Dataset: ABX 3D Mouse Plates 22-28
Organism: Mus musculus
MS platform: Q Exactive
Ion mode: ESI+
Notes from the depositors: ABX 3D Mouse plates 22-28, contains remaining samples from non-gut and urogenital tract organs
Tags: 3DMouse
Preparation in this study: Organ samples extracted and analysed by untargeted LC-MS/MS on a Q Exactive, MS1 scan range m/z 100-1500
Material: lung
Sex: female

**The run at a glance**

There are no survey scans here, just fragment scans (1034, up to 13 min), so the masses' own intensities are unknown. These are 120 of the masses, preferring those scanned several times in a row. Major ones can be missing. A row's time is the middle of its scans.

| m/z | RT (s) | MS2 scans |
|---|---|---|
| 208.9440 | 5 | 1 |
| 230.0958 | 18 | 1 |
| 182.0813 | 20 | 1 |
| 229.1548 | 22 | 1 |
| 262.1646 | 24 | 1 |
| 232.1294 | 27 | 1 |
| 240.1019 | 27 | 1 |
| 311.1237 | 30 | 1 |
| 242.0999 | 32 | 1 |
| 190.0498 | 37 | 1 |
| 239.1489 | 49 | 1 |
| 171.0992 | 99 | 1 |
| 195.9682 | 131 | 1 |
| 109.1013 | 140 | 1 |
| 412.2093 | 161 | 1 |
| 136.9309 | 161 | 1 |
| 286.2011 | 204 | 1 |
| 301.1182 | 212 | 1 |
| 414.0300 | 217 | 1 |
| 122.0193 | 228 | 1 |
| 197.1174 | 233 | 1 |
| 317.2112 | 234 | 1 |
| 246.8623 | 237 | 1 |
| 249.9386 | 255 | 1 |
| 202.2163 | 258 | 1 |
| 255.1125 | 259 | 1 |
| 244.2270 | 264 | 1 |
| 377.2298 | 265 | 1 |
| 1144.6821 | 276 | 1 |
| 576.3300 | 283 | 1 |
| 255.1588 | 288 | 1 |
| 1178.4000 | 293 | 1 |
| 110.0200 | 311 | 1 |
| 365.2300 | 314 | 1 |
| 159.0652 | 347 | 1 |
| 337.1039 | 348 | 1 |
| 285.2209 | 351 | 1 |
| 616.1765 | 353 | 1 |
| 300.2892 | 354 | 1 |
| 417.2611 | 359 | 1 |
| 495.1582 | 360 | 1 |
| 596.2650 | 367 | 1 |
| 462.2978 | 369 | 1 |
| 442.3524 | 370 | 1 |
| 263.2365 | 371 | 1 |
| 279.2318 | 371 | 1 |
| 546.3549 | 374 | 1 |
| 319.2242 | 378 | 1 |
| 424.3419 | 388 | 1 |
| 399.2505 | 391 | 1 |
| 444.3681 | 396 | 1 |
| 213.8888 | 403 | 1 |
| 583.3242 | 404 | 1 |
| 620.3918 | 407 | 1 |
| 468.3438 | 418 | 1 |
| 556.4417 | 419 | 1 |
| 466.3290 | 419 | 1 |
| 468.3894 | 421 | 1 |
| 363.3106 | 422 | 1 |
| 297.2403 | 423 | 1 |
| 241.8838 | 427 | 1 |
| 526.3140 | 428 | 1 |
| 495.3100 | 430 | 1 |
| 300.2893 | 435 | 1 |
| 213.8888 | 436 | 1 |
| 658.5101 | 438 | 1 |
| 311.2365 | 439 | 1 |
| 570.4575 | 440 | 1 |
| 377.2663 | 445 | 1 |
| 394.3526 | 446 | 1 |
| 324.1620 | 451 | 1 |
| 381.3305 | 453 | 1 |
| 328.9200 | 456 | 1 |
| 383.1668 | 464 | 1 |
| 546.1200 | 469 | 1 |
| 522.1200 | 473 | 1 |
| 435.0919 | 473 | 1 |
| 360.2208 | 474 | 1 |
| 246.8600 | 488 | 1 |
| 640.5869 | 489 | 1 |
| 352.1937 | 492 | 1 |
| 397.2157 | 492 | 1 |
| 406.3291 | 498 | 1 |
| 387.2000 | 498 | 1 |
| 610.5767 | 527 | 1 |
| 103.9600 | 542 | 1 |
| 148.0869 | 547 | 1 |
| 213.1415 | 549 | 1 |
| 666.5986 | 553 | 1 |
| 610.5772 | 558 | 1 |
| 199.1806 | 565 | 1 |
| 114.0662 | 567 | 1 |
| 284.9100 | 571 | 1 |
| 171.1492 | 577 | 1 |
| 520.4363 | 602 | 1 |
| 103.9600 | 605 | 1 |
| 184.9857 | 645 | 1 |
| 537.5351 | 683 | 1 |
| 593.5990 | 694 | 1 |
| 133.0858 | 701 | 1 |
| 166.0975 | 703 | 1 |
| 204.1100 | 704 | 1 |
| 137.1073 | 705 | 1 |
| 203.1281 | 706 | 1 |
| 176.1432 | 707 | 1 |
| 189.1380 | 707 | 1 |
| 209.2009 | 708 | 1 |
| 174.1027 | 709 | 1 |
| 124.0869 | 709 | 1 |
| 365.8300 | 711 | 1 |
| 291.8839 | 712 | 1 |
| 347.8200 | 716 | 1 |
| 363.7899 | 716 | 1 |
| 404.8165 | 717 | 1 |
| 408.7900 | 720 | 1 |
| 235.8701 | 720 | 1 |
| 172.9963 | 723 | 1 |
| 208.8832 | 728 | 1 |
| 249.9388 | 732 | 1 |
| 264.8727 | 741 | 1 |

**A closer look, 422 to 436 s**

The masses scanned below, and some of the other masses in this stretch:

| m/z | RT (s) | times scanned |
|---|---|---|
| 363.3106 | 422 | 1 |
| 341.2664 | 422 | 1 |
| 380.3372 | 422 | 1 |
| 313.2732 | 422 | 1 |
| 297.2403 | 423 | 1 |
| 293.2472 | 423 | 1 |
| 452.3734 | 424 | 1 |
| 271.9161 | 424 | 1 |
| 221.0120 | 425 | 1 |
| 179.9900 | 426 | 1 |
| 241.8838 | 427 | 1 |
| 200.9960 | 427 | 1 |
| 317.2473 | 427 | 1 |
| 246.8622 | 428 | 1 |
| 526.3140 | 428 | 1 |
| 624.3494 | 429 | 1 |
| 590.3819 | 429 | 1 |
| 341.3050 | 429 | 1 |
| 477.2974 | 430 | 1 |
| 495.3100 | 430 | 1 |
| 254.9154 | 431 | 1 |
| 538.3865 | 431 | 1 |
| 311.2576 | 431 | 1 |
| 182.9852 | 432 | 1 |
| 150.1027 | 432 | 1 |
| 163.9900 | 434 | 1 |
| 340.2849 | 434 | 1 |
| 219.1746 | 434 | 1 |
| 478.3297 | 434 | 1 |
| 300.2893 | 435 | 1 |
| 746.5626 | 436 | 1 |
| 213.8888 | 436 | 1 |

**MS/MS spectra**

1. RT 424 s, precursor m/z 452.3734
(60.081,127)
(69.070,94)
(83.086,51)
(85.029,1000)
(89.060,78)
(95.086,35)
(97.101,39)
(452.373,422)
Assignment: The ion is C27H50NO4+. Estimated probability 1.00. Likely class: Fatty Acyls.
Assigned peaks:
  452.373: C27H50NO4+ (precursor)
  85.029: C4H5O2+
  83.086: C6H11+
  69.070: C5H9+
  60.081: C3H10N+

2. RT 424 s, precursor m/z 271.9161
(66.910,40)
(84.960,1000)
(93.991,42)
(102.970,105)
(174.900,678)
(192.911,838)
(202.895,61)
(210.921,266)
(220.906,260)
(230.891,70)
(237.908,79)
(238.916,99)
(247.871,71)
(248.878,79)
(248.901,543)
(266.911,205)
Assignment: Likely inorganic or metal-containing ion. Estimated probability 0.80.

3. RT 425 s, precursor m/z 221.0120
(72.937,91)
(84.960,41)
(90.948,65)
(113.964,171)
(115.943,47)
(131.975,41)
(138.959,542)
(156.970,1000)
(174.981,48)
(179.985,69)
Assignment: Likely inorganic or metal-containing ion. Estimated probability 0.80.

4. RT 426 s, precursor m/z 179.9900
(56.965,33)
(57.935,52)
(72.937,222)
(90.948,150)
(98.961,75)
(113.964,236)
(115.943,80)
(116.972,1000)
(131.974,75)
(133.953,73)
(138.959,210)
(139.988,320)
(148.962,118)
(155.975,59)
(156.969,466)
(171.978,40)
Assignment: Likely inorganic or metal-containing ion. Estimated probability 0.80.

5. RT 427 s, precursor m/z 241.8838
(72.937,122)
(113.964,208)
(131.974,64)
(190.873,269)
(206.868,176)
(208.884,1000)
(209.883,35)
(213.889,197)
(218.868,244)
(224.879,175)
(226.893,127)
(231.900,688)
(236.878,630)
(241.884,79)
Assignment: Likely inorganic or metal-containing ion. Estimated probability 0.80.

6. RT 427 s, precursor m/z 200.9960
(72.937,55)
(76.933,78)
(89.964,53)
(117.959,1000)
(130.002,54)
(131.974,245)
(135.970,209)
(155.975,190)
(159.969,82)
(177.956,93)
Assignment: Likely inorganic or metal-containing ion. Estimated probability 0.80.

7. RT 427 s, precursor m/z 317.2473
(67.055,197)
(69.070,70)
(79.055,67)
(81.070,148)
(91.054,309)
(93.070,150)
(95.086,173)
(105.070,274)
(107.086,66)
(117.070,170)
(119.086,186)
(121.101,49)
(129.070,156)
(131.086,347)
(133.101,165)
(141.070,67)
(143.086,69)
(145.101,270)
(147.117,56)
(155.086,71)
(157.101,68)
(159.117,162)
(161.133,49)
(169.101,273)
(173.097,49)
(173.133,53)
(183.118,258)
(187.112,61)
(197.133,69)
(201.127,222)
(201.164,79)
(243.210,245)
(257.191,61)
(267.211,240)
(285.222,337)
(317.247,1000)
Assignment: The ion is C21H33O2+. Estimated probability 1.00.
Assigned peaks:
  317.247: C21H33O2+ (precursor)
  285.222: C20H29O+ (CH4O lost)
  267.211: C20H27+
  257.191: C18H25O+ (C3H8O lost)
  243.210: C18H27+ (C3H6O2 lost)
  201.164: C15H21+
  201.127: C14H17O+
  187.112: C13H15O+
  173.133: C13H17+
  173.097: C12H13O+
  169.101: C13H13+
  161.133: C12H17+
  159.117: C12H15+
  157.101: C12H13+
  155.086: C12H11+
  147.117: C11H15+
  145.101: C11H13+
  143.086: C11H11+
  141.070: C11H9+
  133.101: C10H13+
  131.086: C10H11+
  129.070: C10H9+
  121.101: C9H13+
  119.086: C9H11+
  117.070: C9H9+
  107.086: C8H11+
  105.070: C8H9+
  95.086: C7H11+
  93.070: C7H9+
  91.054: C7H7+
  81.070: C6H9+
  79.055: C6H7+
  69.070: C5H9+
  67.055: C5H7+

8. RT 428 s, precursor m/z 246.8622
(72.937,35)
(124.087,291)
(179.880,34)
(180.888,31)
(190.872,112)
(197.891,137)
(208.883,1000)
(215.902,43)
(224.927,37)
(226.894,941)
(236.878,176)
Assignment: Likely inorganic or metal-containing ion. Estimated probability 0.80.

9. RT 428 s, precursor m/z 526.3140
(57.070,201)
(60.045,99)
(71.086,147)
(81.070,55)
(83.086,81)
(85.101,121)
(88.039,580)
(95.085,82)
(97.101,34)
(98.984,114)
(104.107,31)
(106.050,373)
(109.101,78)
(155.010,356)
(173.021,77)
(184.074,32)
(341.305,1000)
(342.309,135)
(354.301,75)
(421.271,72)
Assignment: Tentatively the lipid LPS 18:0 (C24H48NO9P, [M+H]+). Estimated probability 0.69.
Assigned peaks:
  421.271: C21H42O6P+
  354.301: C21H40NO3+
  341.305: C21H41O3+
  173.021: C3H10O6P+
  155.010: C3H8O5P+
  109.101: C8H13+
  106.050: C3H8NO3+
  98.984: H4O4P+
  95.085: C7H11+
  88.039: C3H6NO2+
  85.101: C6H13+
  83.086: C6H11+
  81.070: C6H9+
  71.086: C5H11+
  60.045: C2H6NO+
  57.070: C4H9+

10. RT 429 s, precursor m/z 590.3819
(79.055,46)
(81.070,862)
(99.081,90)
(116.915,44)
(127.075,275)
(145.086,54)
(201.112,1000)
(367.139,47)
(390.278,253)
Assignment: Best ion formula, uncertain: C30H57NO8P+.
Assigned peaks:
  390.278: C20H41NO4P+
  201.112: C10H17O4+
  145.086: C7H13O3+
  127.075: C7H11O2+
  99.081: C6H11O+
  81.070: C6H9+
  79.055: C6H7+

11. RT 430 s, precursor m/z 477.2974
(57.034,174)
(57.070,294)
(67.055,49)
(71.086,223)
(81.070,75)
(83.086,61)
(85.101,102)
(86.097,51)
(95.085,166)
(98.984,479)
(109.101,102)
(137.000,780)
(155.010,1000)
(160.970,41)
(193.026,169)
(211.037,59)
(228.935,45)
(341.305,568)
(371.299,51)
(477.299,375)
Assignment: Best ion formula, uncertain: C24H46O7P+. Another ion of the same compound would help confirm this. Estimated probability 0.90.
Assigned peaks:
  477.299: C24H46O7P+ (precursor)
  341.305: C21H41O3+
  211.037: C6H12O6P+
  193.026: C6H10O5P+
  155.010: C3H8O5P+
  137.000: C3H6O4P+
  109.101: C8H13+
  98.984: H4O4P+
  95.085: C7H11+
  85.101: C6H13+
  83.086: C6H11+
  81.070: C6H9+
  71.086: C5H11+
  67.055: C5H7+
  57.070: C4H9+
  57.034: C3H5O+

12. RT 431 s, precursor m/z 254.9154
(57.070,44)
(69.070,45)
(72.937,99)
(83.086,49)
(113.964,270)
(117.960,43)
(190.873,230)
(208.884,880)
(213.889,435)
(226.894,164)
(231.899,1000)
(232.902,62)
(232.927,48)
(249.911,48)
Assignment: Likely inorganic or metal-containing ion. Estimated probability 0.80.

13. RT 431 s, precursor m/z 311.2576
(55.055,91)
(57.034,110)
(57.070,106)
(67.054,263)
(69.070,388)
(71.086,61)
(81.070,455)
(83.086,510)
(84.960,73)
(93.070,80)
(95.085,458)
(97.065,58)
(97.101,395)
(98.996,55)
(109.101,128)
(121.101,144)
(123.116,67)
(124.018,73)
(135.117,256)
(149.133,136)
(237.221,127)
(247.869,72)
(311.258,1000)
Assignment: Tentatively the lipid MG 16:1 (C19H36O4, [M+H-H2O]+). Estimated probability 0.52.
Assigned peaks:
  311.258: C19H35O3+ (precursor)
  237.221: C16H29O+ (C3H6O2 lost)
  149.133: C11H17+
  135.117: C10H15+
  123.116: C9H15+
  121.101: C9H13+
  109.101: C8H13+
  97.101: C7H13+
  97.065: C6H9O+
  95.085: C7H11+
  93.070: C7H9+
  83.086: C6H11+
  81.070: C6H9+
  71.086: C5H11+
  69.070: C5H9+
  67.054: C5H7+
  57.070: C4H9+
  57.034: C3H5O+
  55.055: C4H7+

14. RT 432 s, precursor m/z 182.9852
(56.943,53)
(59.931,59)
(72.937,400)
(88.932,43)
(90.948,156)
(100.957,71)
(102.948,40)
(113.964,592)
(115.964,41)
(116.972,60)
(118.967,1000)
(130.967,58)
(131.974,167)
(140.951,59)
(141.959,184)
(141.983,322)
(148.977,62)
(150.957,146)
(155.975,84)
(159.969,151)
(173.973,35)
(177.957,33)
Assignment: Likely inorganic or metal-containing ion. Estimated probability 0.80.

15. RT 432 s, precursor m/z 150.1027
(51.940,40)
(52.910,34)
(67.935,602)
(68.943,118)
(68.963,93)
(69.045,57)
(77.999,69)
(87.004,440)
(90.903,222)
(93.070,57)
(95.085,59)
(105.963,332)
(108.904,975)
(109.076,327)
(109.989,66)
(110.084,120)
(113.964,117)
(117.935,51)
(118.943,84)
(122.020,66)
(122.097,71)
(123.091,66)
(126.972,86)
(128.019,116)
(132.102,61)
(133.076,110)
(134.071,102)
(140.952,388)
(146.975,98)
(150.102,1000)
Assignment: The ion is C8H12N3+. A better scan would help confirm this.

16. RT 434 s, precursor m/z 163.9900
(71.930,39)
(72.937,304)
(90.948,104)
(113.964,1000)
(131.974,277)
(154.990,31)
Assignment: Likely inorganic or metal-containing ion. Estimated probability 0.80.

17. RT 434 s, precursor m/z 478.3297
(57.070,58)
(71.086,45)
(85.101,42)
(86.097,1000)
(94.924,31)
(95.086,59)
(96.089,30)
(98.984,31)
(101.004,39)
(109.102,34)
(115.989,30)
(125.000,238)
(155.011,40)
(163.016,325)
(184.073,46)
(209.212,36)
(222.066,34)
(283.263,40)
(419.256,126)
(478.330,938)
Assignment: Likely the lipid LPC 16:0 (C24H50NO7P, [M+H-H2O]+). Estimated probability 0.80.
Assigned peaks:
  478.330: C24H49NO6P+ (precursor)
  419.256: C21H40O6P+ (C3H9N lost)
  283.263: C18H35O2+
  184.073: C5H15NO4P+
  163.016: C5H8O4P+
  155.011: C3H8O5P+
  125.000: C2H6O4P+
  95.086: C7H11+
  86.097: C5H12N+
  85.101: C6H13+
  71.086: C5H11+
  57.070: C4H9+

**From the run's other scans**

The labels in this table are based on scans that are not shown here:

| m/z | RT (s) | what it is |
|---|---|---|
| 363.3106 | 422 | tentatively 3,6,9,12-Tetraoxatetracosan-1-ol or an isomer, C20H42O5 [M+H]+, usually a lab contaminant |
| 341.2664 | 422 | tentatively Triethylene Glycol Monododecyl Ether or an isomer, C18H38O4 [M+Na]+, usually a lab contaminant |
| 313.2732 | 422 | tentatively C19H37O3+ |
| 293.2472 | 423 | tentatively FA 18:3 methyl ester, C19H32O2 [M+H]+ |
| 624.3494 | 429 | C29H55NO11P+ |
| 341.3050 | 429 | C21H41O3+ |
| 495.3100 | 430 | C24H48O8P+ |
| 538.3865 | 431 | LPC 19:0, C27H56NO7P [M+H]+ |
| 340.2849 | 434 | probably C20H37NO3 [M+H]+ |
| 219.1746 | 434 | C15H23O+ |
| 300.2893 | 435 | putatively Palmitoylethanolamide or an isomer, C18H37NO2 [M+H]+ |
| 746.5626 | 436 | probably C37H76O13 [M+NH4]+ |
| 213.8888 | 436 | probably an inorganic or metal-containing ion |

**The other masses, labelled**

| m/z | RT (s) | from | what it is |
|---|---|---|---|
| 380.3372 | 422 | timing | probably [M+NH4]+ of the molecule that gives 363.3106 (tentatively 3,6,9,12-Tetraoxatetracosan-1-ol or an isomer), usually a lab contaminant |
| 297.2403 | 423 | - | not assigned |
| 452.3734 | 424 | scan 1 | C27H50NO4+ |
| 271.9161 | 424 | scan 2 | probably an inorganic or metal-containing ion |
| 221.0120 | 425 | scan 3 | probably an inorganic or metal-containing ion |
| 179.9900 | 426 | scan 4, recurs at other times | probably an inorganic or metal-containing ion (perhaps background, or a peak's tail) |
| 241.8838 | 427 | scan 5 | probably an inorganic or metal-containing ion |
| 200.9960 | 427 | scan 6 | probably an inorganic or metal-containing ion |
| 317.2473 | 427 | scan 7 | C21H33O2+ |
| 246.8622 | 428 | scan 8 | probably an inorganic or metal-containing ion |
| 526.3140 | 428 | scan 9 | tentatively LPS 18:0, C24H48NO9P [M+H]+ |
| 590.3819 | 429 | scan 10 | tentatively C30H57NO8P+ |
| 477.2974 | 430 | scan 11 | tentatively C24H46O7P+ |
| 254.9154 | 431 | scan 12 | probably an inorganic or metal-containing ion |
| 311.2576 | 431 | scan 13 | tentatively MG 16:1, C19H36O4 [M+H-H2O]+ |
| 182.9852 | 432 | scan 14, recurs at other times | probably an inorganic or metal-containing ion (perhaps background, or a peak's tail) |
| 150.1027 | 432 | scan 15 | probably C8H12N3+ |
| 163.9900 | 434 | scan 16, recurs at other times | probably an inorganic or metal-containing ion (perhaps background, or a peak's tail) |
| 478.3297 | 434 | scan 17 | likely LPC 16:0, C24H50NO7P [M+H-H2O]+ |

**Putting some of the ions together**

- At 422 s, 2 masses probably come from one molecule, tentatively 3,6,9,12-Tetraoxatetracosan-1-ol or an isomer (C20H42O5), usually a lab contaminant: 363.3106 [M+H]+ and 380.3372 [M+NH4]+.